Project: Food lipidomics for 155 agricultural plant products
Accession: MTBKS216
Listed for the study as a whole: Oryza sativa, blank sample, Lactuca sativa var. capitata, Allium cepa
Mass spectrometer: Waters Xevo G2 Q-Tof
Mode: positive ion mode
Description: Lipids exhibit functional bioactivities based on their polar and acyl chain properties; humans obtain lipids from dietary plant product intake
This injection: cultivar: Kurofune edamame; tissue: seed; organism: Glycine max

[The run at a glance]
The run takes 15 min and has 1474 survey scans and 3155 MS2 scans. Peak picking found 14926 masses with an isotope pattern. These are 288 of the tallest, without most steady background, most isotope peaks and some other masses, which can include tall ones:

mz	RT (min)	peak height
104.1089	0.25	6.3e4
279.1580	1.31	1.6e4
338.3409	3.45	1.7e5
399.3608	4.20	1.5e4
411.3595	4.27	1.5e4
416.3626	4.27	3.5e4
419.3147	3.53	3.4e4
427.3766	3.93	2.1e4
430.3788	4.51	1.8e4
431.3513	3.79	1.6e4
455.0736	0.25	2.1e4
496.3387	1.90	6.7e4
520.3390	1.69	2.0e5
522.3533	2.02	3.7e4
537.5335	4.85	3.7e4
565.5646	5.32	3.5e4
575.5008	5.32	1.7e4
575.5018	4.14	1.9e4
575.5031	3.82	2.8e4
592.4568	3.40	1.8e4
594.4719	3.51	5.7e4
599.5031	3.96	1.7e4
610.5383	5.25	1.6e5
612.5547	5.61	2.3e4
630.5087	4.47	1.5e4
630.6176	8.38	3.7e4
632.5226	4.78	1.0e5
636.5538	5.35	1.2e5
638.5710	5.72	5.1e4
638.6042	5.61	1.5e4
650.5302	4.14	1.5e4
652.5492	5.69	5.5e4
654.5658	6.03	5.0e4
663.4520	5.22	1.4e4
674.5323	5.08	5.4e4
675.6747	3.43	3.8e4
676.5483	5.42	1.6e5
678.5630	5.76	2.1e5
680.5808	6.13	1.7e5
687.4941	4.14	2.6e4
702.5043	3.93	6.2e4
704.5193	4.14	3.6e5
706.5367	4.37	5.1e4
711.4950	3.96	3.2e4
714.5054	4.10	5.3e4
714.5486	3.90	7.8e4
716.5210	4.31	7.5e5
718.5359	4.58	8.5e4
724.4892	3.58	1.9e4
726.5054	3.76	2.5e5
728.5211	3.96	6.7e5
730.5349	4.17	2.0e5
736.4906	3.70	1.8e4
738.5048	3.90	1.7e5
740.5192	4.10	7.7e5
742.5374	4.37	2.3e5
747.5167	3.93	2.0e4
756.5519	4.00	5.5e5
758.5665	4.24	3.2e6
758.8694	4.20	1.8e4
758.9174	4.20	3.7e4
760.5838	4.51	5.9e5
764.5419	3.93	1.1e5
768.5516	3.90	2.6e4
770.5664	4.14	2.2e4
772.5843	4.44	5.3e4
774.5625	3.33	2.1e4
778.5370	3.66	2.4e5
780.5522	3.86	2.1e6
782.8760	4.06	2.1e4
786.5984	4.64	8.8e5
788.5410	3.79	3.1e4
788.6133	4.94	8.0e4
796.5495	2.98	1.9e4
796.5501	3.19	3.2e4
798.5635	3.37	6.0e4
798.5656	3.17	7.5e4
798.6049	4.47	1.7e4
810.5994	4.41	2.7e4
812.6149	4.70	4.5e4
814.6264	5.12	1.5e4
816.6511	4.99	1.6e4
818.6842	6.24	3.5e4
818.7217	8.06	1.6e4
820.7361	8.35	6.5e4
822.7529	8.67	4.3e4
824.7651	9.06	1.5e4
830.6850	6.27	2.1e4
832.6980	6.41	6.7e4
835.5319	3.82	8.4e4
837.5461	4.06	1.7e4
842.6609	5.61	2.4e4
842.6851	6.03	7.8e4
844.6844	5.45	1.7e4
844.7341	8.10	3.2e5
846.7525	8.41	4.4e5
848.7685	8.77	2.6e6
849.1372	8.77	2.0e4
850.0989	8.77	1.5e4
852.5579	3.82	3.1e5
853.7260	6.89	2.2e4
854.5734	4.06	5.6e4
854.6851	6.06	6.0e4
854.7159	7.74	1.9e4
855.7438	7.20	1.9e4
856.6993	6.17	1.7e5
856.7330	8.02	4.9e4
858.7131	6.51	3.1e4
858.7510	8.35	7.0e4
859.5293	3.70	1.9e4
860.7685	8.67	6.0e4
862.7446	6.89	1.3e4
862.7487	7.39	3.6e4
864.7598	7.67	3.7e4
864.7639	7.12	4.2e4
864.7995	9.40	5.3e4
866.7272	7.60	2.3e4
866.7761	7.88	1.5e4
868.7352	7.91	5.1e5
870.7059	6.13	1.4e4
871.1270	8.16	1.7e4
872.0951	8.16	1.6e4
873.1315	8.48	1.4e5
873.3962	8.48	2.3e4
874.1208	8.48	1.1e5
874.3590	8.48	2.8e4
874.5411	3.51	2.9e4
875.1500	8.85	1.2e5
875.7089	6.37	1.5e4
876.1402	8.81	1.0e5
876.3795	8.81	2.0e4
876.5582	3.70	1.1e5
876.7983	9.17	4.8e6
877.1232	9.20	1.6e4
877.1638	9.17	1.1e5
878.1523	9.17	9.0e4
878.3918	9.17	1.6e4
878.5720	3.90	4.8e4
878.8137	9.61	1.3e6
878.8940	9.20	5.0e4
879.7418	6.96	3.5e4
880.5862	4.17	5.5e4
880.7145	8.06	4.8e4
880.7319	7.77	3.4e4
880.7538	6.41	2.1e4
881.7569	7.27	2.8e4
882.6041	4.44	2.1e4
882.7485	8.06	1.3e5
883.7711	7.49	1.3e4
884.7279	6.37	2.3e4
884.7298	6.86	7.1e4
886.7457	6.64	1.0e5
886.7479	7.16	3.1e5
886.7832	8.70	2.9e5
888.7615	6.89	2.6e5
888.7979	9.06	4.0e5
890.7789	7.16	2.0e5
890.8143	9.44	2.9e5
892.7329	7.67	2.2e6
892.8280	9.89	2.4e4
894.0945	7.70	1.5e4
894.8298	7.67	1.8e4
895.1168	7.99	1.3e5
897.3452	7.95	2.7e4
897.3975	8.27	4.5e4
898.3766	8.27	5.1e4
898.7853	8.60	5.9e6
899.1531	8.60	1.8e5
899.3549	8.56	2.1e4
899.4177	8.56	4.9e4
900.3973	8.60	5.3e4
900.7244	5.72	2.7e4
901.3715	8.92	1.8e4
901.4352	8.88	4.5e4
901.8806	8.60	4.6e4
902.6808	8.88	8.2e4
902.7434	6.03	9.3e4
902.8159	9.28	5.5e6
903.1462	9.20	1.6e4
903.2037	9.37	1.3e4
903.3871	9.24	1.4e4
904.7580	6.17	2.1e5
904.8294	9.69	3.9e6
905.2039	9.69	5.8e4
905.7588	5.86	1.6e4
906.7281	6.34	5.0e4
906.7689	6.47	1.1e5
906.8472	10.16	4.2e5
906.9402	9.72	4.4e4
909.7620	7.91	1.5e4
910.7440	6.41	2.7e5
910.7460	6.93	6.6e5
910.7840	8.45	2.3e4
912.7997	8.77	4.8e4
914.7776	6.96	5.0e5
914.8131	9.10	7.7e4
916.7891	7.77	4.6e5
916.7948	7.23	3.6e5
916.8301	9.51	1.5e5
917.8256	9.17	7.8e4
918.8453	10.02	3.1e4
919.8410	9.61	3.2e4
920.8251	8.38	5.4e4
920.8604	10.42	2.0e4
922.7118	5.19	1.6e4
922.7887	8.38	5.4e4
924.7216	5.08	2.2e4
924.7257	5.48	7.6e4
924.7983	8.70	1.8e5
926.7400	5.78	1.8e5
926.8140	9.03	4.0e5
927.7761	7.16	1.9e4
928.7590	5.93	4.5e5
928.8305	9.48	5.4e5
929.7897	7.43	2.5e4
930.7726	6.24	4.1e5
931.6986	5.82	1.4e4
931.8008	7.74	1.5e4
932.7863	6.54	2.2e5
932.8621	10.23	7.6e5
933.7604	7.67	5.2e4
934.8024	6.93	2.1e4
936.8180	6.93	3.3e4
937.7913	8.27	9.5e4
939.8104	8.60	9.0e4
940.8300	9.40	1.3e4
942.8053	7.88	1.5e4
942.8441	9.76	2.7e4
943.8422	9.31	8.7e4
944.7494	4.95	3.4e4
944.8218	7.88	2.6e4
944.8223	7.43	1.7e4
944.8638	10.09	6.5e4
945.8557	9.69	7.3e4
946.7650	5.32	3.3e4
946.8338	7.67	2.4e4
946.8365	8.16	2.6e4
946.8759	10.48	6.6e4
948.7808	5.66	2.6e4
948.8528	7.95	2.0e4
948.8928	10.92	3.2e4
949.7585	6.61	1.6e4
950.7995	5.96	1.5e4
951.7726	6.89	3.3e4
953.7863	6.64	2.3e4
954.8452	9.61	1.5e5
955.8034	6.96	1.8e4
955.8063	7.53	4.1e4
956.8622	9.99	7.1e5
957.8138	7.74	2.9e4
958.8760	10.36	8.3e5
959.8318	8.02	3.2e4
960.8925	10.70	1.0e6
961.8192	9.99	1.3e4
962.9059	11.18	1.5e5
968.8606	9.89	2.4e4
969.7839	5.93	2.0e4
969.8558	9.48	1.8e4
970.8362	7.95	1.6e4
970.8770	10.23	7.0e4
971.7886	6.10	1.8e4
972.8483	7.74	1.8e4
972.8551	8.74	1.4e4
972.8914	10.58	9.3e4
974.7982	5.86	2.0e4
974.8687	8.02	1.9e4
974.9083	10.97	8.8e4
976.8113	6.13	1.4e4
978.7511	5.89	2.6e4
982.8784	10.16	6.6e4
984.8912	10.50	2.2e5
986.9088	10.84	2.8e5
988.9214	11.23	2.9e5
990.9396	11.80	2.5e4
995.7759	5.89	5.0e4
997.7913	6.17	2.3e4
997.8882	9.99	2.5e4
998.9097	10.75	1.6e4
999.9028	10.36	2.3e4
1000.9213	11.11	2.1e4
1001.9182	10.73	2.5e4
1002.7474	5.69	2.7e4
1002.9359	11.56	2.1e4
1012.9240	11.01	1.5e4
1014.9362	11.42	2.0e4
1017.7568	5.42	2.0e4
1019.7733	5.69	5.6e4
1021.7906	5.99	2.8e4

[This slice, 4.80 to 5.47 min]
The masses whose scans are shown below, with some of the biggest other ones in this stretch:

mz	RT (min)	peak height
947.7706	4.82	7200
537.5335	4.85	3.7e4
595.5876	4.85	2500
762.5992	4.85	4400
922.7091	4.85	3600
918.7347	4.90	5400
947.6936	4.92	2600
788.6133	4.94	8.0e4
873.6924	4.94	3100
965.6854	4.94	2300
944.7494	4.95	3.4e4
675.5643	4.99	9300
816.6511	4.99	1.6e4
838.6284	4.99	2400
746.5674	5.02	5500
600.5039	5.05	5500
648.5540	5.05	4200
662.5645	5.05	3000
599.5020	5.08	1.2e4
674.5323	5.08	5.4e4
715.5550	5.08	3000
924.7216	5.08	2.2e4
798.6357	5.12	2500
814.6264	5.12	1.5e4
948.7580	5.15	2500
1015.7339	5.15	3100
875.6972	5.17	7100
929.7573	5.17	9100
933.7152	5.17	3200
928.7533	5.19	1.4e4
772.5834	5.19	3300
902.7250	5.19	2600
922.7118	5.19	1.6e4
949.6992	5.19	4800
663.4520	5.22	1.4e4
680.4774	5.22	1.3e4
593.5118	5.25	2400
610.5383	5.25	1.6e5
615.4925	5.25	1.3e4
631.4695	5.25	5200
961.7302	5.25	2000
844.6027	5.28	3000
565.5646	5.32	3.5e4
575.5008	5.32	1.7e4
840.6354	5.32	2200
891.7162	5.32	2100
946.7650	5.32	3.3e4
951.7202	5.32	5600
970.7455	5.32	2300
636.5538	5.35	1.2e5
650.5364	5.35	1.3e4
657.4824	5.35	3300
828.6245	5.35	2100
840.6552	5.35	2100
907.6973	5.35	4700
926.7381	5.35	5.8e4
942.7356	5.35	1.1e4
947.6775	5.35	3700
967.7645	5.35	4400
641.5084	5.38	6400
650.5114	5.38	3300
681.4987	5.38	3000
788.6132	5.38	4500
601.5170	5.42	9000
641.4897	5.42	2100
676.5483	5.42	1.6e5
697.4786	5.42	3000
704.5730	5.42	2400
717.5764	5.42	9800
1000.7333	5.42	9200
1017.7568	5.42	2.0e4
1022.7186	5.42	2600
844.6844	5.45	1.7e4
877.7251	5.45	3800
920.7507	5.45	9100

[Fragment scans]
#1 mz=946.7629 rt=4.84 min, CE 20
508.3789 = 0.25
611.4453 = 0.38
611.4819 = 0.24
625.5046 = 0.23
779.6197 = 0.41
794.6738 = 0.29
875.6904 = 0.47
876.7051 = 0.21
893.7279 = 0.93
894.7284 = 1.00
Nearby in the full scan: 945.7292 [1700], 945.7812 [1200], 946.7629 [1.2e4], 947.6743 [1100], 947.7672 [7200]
The ion is C57H104NO9+. This scan alone may not settle the call.

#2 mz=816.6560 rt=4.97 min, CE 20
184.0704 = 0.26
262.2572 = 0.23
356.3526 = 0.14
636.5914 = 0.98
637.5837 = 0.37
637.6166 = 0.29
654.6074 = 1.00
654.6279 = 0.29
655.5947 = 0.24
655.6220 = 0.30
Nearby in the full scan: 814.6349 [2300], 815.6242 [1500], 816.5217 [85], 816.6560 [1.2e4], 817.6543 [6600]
Best ion formula, uncertain: C46H90NO10+. Confidence 0.86. Likely class: Sphingolipids.
Peak assignments:
  356.3526 = C22H46NO2+
  636.5914 = C40H78NO4+
  654.6279 = C45H82O2+•
  655.6220 = C41H83O5+

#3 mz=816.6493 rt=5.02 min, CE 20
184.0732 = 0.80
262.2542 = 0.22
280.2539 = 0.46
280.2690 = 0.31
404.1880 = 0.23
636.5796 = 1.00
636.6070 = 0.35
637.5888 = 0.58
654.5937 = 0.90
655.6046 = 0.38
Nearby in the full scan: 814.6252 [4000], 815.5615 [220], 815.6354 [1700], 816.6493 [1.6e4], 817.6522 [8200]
Level 3: PC 38:1 | C46H90NO8P | [M+H]+. Sum composition; the individual chains are not resolved.
Peak assignments:
  184.0732 = C5H15NO4P+
  262.2542 = C18H32N+
  636.6070 = C44H78NO+
  637.5888 = C44H77O2+
  654.5937 = C40H81NO3P+
  655.6046 = C44H79O3+

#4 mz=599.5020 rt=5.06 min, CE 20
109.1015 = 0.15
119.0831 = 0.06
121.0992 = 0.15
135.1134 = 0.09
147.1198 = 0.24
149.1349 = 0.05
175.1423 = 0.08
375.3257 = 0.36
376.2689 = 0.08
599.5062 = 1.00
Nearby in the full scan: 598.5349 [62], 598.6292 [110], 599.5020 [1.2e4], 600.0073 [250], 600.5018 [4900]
Best ion formula, uncertain: C39H67O4+.

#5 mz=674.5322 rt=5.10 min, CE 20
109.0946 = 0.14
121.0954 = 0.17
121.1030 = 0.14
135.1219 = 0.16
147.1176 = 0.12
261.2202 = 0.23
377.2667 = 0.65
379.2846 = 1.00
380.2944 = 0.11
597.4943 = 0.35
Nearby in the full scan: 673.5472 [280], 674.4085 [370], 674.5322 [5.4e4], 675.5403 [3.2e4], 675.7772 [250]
The ion is C41H72NO6+. Confidence 0.98. Likely class: Glycerolipids. This scan alone may not settle the call.
Peak assignments:
  147.1176 = C11H15+
  261.2202 = C18H29O+
  377.2667 = C23H37O4+
  379.2846 = C23H39O4+
  380.2944 = C23H40O4+•

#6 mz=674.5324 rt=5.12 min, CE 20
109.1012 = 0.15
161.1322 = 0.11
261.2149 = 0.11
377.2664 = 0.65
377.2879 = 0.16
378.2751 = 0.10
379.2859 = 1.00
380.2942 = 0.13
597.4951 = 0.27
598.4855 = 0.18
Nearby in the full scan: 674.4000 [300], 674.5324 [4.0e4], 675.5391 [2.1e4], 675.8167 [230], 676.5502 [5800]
The ion is C41H72NO6+. Confidence 1.00. Likely class: Glycerolipids.
Peak assignments:
  109.1012 = C8H13+
  161.1322 = C12H17+
  377.2664 = C23H37O4+
  377.2879 = C20H41O6+
  378.2751 = C23H38O4+•
  379.2859 = C23H39O4+
  380.2942 = C23H40O4+•
  598.4855 = C38H64NO4+

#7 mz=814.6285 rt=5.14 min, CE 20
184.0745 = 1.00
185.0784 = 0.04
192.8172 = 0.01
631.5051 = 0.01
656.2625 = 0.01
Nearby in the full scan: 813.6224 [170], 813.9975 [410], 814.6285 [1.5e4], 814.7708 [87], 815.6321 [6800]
[M+H]+ of PC 38:2, C46H88NO8P (rule-based lipid annotation).

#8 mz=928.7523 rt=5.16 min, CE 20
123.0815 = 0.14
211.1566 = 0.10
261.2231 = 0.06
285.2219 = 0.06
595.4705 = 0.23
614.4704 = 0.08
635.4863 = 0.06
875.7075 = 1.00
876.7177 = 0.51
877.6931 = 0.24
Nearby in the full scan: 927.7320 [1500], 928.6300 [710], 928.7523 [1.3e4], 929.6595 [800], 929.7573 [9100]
C57H98O8, seen as [M+NH4]+: TG 54:6;O2. Compound class: triacylglycerol.
Peak assignments:
  285.2219 = C20H29O+
  595.4705 = C39H63O4+
  635.4863 = C38H67O7+
  875.7075 = C57H95O6+
  876.7177 = C57H96O6+•

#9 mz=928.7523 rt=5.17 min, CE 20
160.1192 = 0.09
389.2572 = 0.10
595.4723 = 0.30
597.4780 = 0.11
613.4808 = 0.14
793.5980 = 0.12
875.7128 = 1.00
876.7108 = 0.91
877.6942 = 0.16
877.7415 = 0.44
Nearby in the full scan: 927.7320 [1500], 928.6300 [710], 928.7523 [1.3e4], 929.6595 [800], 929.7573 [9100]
Best ion formula, uncertain: C57H102NO8+. Confidence 0.76. Likely class: Glycerolipids.
Peak assignments:
  389.2572 = C23H35NO4+•
  595.4723 = C39H63O4+
  597.4780 = C38H63NO4+•
  613.4808 = C39H65O5+
  875.7128 = C57H95O6+
  876.7108 = C56H94NO6+
  877.7415 = C53H99NO8+•

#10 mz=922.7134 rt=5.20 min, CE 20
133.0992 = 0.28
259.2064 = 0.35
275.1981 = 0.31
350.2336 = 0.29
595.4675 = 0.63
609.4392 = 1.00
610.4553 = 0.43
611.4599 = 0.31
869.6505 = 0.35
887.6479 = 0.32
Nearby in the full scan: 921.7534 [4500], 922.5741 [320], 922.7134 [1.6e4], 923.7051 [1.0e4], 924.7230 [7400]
The ion is C57H96NO8+. This scan alone may not settle the call.

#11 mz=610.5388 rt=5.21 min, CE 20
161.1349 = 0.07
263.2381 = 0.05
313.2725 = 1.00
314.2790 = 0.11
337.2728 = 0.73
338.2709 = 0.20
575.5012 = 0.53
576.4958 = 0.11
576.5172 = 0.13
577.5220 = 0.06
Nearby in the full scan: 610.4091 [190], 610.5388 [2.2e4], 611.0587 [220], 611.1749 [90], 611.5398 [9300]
The ion is C37H72NO5+. Confidence 1.00. Likely class: Glycerolipids.
Peak assignments:
  263.2381 = C18H31O+
  313.2725 = C19H37O3+
  337.2728 = C21H37O3+
  338.2709 = C20H36NO3+
  575.5012 = C37H67O4+
  576.4958 = C36H66NO4+

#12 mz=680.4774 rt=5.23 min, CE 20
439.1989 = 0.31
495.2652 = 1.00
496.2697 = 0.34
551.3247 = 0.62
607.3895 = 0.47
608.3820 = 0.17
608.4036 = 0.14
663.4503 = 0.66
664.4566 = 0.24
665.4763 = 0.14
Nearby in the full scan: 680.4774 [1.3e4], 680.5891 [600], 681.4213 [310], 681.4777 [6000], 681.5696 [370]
The ion is C42H67NO4P+. This ion alone may not settle the call.

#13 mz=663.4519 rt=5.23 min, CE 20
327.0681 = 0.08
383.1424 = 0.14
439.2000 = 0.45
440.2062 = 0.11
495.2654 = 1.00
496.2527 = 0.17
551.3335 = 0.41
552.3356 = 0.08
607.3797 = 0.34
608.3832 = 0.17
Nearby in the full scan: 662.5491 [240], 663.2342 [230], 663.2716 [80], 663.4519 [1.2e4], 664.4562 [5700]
Elutes with scan 12, whose fragments include this mass, so it may be a piece formed before the scan. From this scan alone: The ion is C42H64O4P+. This scan alone may not settle the call.

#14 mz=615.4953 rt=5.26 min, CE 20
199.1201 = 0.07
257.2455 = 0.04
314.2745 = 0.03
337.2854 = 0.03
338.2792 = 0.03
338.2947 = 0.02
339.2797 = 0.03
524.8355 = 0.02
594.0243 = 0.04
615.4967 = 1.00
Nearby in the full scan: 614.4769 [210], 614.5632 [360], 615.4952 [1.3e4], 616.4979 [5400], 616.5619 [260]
Elutes with scan 11, and together they fit one molecule, C37H68O5, as [M+NH4]+ there and [M+Na]+ here. So this ion is probably C37H68NaO5+.

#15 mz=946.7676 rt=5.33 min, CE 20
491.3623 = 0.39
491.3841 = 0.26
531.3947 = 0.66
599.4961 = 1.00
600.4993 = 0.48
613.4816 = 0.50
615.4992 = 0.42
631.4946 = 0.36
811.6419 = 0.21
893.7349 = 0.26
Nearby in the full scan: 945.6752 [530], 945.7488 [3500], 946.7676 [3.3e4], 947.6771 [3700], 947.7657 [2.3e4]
Best ion formula, uncertain: C57H104NO9+. Confidence 0.90. Likely class: Glycerolipids. This scan alone may not settle the call.
Peak assignments:
  491.3623 = C29H49NO5+•
  531.3947 = C32H53NO5+•
  613.4816 = C39H65O5+
  615.4992 = C39H67O5+
  631.4946 = C39H67O6+
  893.7349 = C53H99NO9+•

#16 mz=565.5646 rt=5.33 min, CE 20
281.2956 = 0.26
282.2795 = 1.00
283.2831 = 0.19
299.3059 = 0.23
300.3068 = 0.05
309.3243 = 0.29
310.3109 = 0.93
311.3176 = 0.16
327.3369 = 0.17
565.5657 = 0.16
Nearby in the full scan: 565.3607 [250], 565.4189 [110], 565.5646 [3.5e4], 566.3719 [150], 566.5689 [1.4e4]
[M+H]+ of C36H72N2O2; probably N-[2-(hexadecanoylamino)ethyl]octadecanamide, CCCCCCCCCCCCCCCCCC(=O)NCCNC(=O)CCCCCCCCCCCCCCC or a near isomer. Confidence 0.73. Likely class: Fatty Acyls.
Peak assignments:
  281.2956 = C18H37N2+
  282.2795 = C18H36NO+
  299.3059 = C18H39N2O+
  310.3109 = C20H40NO+
  327.3369 = C20H43N2O+
  565.5657 = C36H73N2O2+ precursor

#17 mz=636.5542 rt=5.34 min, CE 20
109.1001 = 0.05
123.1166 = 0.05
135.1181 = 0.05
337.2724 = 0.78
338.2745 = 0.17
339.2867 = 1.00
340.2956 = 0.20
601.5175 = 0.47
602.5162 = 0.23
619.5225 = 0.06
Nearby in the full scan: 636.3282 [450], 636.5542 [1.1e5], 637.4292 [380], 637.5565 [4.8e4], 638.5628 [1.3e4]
The ion is C39H74NO5+. Confidence 1.00. Likely class: Glycerolipids.
Peak assignments:
  123.1166 = C9H15+
  337.2724 = C21H37O3+
  601.5175 = C39H69O4+
  602.5162 = C38H68NO4+

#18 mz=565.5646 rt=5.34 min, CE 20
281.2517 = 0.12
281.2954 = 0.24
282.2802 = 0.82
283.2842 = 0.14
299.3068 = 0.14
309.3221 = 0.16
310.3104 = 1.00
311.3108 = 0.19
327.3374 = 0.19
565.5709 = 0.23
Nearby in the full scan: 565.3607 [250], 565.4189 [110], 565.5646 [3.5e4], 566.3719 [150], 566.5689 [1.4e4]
[M+H]+ of C36H72N2O2; probably N-[2-(hexadecanoylamino)ethyl]octadecanamide, CCCCCCCCCCCCCCCCCC(=O)NCCNC(=O)CCCCCCCCCCCCCCC or a near isomer. Confidence 0.73. Likely class: Fatty Acyls.
Peak assignments:
  281.2954 = C18H37N2+
  282.2802 = C18H36NO+
  299.3068 = C18H39N2O+
  310.3104 = C20H40NO+
  327.3374 = C20H43N2O+
  565.5709 = C36H73N2O2+ precursor

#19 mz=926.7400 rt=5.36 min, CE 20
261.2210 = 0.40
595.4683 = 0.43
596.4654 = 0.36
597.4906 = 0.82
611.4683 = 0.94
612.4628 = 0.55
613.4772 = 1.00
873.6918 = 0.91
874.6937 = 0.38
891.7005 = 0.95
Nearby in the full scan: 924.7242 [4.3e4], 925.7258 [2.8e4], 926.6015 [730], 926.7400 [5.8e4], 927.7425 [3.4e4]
Best ion formula, uncertain: C57H100NO8+. This scan alone may not settle the call. Confidence 0.86.
Peak assignments:
  261.2210 = C18H29O+
  596.4654 = C38H62NO4+
  597.4906 = C39H65O4+
  611.4683 = C39H63O5+
  612.4628 = C38H62NO5+
  873.6918 = C57H93O6+

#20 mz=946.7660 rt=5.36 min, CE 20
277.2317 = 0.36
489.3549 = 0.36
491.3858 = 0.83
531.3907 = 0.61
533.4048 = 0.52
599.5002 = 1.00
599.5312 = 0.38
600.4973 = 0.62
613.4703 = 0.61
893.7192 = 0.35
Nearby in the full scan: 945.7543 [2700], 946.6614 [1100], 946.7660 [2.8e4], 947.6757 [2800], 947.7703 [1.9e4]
Best ion formula, uncertain: C57H104NO9+. This scan alone may not settle the call. Confidence 0.78.
Peak assignments:
  489.3549 = C30H49O5+
  491.3858 = C34H51O2+
  531.3907 = C29H55O8+
  533.4048 = C29H57O8+
  599.5002 = C39H67O4+
  600.4973 = C38H66NO4+
  893.7192 = C57H97O7+

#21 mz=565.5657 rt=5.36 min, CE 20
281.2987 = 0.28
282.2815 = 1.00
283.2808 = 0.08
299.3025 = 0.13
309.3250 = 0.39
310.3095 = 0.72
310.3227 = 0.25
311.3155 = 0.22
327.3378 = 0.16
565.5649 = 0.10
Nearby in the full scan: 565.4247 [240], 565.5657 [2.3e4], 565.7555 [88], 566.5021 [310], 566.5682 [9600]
The ion is C36H73N2O2+. This scan alone may not settle the call.

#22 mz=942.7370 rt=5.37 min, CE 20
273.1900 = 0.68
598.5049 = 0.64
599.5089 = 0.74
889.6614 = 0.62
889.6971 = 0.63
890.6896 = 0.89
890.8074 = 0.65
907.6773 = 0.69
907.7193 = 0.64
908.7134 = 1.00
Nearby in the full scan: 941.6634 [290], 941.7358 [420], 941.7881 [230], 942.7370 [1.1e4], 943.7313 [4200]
Best ion formula, uncertain: C57H100NO9+. This ion alone may not settle the call. Confidence 0.73.
Peak assignments:
  598.5049 = C35H68NO6+
  889.6971 = C57H93O7+
  890.6896 = C56H92NO7+
  908.7134 = C57H96O8+•

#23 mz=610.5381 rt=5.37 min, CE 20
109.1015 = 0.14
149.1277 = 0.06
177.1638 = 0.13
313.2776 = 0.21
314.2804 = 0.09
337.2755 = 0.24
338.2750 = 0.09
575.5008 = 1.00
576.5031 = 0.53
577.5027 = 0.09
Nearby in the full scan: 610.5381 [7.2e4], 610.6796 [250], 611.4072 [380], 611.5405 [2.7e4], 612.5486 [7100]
The ion is C37H72NO5+. This scan alone may not settle the call. Confidence 0.96.
Peak assignments:
  109.1015 = C8H13+
  177.1638 = C13H21+
  313.2776 = C22H35N+•
  337.2755 = C21H37O3+
  575.5008 = C37H67O4+

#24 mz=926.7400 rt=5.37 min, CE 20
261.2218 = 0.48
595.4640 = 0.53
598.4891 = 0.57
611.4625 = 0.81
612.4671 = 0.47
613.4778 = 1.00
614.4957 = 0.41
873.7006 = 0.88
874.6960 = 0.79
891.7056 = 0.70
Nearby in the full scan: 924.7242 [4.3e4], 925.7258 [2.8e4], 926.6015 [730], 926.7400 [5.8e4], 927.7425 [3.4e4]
Best ion formula, uncertain: C57H100NO8+. This scan alone may not settle the call.

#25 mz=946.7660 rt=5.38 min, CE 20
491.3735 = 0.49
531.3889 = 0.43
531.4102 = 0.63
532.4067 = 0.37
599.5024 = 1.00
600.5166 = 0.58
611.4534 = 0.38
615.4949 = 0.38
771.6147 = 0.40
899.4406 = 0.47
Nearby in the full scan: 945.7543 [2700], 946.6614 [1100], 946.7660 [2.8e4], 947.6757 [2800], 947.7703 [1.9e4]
Best ion formula, uncertain: C57H104NO9+. Confidence 0.90. Likely class: Glycerolipids. This scan alone may not settle the call.
Peak assignments:
  491.3735 = C30H51O5+
  531.3889 = C29H55O8+
  599.5024 = C39H67O4+
  600.5166 = C35H70NO6+
  611.4534 = C35H63O8+
  615.4949 = C39H67O5+
  771.6147 = C48H83O7+

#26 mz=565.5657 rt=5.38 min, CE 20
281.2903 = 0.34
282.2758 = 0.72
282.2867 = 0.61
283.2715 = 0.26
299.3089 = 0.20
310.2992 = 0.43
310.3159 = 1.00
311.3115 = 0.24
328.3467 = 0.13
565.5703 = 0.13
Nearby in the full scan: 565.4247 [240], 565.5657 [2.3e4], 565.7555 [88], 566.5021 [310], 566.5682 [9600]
The ion is C36H73N2O2+. This scan alone may not settle the call. Much of the strong signal is not assigned to this ion.

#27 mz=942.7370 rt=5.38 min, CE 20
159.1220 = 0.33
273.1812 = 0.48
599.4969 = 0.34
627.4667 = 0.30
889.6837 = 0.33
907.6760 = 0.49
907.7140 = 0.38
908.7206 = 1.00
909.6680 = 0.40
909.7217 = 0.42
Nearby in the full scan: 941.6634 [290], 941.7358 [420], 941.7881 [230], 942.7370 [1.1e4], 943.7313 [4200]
Best ion formula, uncertain: C57H100NO9+. This ion alone may not settle the call.

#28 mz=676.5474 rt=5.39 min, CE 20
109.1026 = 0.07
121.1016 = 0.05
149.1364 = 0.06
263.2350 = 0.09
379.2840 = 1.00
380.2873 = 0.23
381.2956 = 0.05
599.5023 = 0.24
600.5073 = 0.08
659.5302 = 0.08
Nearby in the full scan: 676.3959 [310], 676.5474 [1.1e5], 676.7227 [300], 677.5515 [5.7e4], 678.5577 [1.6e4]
Best ion formula, uncertain: C41H74NO6+.
Peak assignments:
  121.1016 = C9H13+
  379.2840 = C23H39O4+
  599.5023 = C39H67O4+

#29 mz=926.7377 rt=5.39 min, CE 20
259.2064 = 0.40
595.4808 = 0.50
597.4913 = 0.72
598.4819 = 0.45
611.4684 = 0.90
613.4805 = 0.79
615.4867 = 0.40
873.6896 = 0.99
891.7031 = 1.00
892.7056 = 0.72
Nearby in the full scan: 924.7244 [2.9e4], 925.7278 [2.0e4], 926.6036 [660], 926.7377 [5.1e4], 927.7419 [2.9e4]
Best ion formula, uncertain: C57H100NO8+. Confidence 0.76.
Peak assignments:
  259.2064 = C18H27O+
  595.4808 = C35H65NO6+•
  597.4913 = C39H65O4+
  598.4819 = C38H64NO4+
  611.4684 = C39H63O5+
  613.4805 = C39H65O5+
  891.7031 = C57H95O7+
  892.7056 = C56H94NO7+

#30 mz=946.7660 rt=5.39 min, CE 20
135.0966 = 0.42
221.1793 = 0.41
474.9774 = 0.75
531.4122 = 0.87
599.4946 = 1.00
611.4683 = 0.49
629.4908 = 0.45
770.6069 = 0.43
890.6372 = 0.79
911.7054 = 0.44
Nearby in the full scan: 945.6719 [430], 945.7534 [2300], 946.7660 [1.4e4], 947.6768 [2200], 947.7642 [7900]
Best ion formula, uncertain: C57H104NO9+. This scan alone may not settle the call.

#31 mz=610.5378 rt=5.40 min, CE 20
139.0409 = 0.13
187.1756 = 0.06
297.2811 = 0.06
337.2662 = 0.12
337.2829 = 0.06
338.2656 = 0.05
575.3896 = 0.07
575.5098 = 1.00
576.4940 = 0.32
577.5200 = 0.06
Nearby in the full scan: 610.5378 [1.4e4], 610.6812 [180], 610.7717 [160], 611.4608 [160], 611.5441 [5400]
Best ion formula, uncertain: C37H72NO5+. Much of the strong signal is not assigned to this ion.

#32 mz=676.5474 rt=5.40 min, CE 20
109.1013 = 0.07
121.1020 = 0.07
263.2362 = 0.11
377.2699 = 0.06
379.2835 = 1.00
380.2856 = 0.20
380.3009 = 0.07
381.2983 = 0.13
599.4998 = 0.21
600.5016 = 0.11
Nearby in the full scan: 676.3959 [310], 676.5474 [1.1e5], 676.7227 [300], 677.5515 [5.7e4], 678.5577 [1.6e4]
Best ion formula, uncertain: C41H74NO6+.
Peak assignments:
  109.1013 = C8H13+
  121.1020 = C9H13+
  263.2362 = C18H31O+
  377.2699 = C23H37O4+
  379.2835 = C23H39O4+
  380.3009 = C19H42NO6+
  381.2983 = C23H41O4+
  600.5016 = C38H66NO4+

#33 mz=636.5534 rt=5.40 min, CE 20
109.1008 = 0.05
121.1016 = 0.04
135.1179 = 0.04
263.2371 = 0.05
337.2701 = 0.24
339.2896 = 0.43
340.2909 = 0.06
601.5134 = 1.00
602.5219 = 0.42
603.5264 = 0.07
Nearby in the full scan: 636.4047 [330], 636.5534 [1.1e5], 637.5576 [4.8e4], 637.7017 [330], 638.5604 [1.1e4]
The ion is C39H74NO5+. This scan alone may not settle the call.

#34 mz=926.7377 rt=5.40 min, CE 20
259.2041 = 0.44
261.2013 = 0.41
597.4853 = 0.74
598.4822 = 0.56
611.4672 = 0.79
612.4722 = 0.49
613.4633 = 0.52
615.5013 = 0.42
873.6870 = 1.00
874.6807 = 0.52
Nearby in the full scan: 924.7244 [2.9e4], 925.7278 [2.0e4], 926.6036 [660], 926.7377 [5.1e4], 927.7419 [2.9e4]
Best ion formula, uncertain: C57H100NO8+.

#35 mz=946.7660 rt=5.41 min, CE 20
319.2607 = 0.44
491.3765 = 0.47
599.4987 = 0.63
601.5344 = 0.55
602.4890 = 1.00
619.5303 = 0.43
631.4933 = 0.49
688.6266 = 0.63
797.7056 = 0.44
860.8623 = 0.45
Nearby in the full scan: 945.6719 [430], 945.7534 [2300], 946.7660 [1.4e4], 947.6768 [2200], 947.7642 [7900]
Best ion formula, uncertain: C57H104NO9+. This scan alone may not settle the call. Confidence 0.78.
Peak assignments:
  491.3765 = C33H49NO2+•
  602.4890 = C38H66O5+•
  619.5303 = C39H71O5+
  631.4933 = C39H67O6+
  688.6266 = C44H82NO4+

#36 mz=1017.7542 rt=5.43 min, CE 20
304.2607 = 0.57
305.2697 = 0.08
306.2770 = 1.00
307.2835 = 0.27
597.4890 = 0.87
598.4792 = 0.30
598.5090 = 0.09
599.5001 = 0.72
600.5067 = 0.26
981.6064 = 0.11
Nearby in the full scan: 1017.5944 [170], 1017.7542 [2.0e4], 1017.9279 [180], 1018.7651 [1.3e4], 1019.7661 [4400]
Ion C59H106N2O9P+, likely [M+NH4]+ of C59H102NO9P; structure open. Confidence 0.74.
Candidates for C59H102NO9P [M+NH4]+, with the chance of each:
  CCC=CCC=CCC=CCCCCCCCC(=O)OCC(COP(=O)(O)OCCNC(=O)CCCCCCCC=CCC=CCCCCC)OC(=O)CCCCCCCC=CCC=CCCCCC: 0.23
  other: 0.77
Peak assignments:
  305.2697 = C17H37O4+
  598.4792 = C31H69NO7P+

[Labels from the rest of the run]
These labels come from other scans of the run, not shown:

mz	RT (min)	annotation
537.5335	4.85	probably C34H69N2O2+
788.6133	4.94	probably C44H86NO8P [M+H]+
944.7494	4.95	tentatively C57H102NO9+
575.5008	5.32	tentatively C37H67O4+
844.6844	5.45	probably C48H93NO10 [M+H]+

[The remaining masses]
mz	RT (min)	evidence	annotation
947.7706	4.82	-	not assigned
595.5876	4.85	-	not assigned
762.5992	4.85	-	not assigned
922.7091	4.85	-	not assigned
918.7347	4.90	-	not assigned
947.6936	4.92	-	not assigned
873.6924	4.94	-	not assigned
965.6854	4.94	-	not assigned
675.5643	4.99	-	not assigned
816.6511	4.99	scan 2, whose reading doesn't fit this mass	not assigned
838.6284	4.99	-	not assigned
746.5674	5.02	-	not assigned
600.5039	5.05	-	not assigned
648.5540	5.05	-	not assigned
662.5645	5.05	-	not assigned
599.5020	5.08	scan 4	tentatively C39H67O4+
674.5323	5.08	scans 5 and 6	probably C41H72NO6+
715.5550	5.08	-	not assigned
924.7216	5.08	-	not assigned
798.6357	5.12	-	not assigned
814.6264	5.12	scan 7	PC 38:2, C46H88NO8P [M+H]+
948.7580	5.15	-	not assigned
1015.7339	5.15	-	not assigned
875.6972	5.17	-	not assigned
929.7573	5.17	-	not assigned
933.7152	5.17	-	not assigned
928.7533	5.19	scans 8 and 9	putatively TG 54:6;O2, C57H98O8 [M+NH4]+
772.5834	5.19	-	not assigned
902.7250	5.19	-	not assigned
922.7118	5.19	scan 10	probably C57H96NO8+
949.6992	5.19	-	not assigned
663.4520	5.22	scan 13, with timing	C42H64O4P+, probably an in-source fragment of the molecule that gives 680.4774 (C42H67NO4P+)
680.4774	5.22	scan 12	probably C42H67NO4P+
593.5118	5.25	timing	probably [M+H]+ of the molecule that gives 610.5383 (C37H68O5)
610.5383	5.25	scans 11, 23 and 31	C37H72NO5+, which with 593.5118, 615.4925 and 631.4695 fits [M+NH4]+ of C37H68O5
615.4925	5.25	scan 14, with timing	probably [M+Na]+ of the molecule that gives 610.5383 (C37H68O5)
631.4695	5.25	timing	probably [M+K]+ of the molecule that gives 610.5383 (C37H68O5)
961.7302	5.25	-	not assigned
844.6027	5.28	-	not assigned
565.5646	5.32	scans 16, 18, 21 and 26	likely N-[2-(hexadecanoylamino)ethyl]octadecanamide or an isomer, C36H72N2O2 [M+H]+, usually a lab contaminant
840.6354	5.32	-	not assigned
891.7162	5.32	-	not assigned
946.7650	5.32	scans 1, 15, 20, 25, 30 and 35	probably C57H104NO9+
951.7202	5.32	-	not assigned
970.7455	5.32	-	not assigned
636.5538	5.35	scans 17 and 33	C39H74NO5+, which with 641.5084 and 657.4824 fits [M+NH4]+ of C39H70O5
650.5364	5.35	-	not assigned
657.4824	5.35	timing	probably [M+K]+ of the molecule that gives 636.5538 (C39H70O5)
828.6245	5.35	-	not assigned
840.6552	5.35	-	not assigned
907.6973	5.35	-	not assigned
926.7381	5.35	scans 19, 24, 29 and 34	tentatively C57H100NO8+
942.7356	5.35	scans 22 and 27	tentatively C57H100NO9+
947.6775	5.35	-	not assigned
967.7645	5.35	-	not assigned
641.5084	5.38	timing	probably [M+Na]+ of the molecule that gives 636.5538 (C39H70O5)
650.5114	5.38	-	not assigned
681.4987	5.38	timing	probably [M+Na]+ of the molecule that gives 676.5483 (tentatively C41H70O6)
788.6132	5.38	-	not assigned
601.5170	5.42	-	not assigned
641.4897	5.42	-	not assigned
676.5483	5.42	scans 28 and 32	tentatively C41H74NO6+, which with 681.4987 and 697.4786 fits [M+NH4]+ of C41H70O6
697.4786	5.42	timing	probably [M+K]+ of the molecule that gives 676.5483 (tentatively C41H70O6)
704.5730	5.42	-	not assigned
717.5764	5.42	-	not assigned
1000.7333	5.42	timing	probably [M+H]+ of the molecule that gives 1017.7568 (C59H102NO9P)
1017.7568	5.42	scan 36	probably C59H102NO9P [M+NH4]+
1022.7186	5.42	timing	probably [M+Na]+ of the molecule that gives 1017.7568 (C59H102NO9P)
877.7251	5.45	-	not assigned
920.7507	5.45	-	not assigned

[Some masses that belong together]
- At 5.25 min, 4 masses probably come from one molecule, C37H68O5: 610.5383 [M+NH4]+, 593.5118 [M+H]+, 615.4925 [M+Na]+ and 631.4695 [M+K]+.
- At 5.35 min, 3 masses probably come from one molecule, C39H70O5: 636.5538 [M+NH4]+, 641.5084 [M+Na]+ and 657.4824 [M+K]+.
- At 5.42 min, 3 masses probably come from one molecule, C59H102NO9P: 1017.7568 [M+NH4]+, 1000.7333 [M+H]+ and 1022.7186 [M+Na]+.
- At 5.42 min, 3 masses probably come from one molecule, C41H70O6: 676.5483 [M+NH4]+, 681.4987 [M+Na]+ and 697.4786 [M+K]+.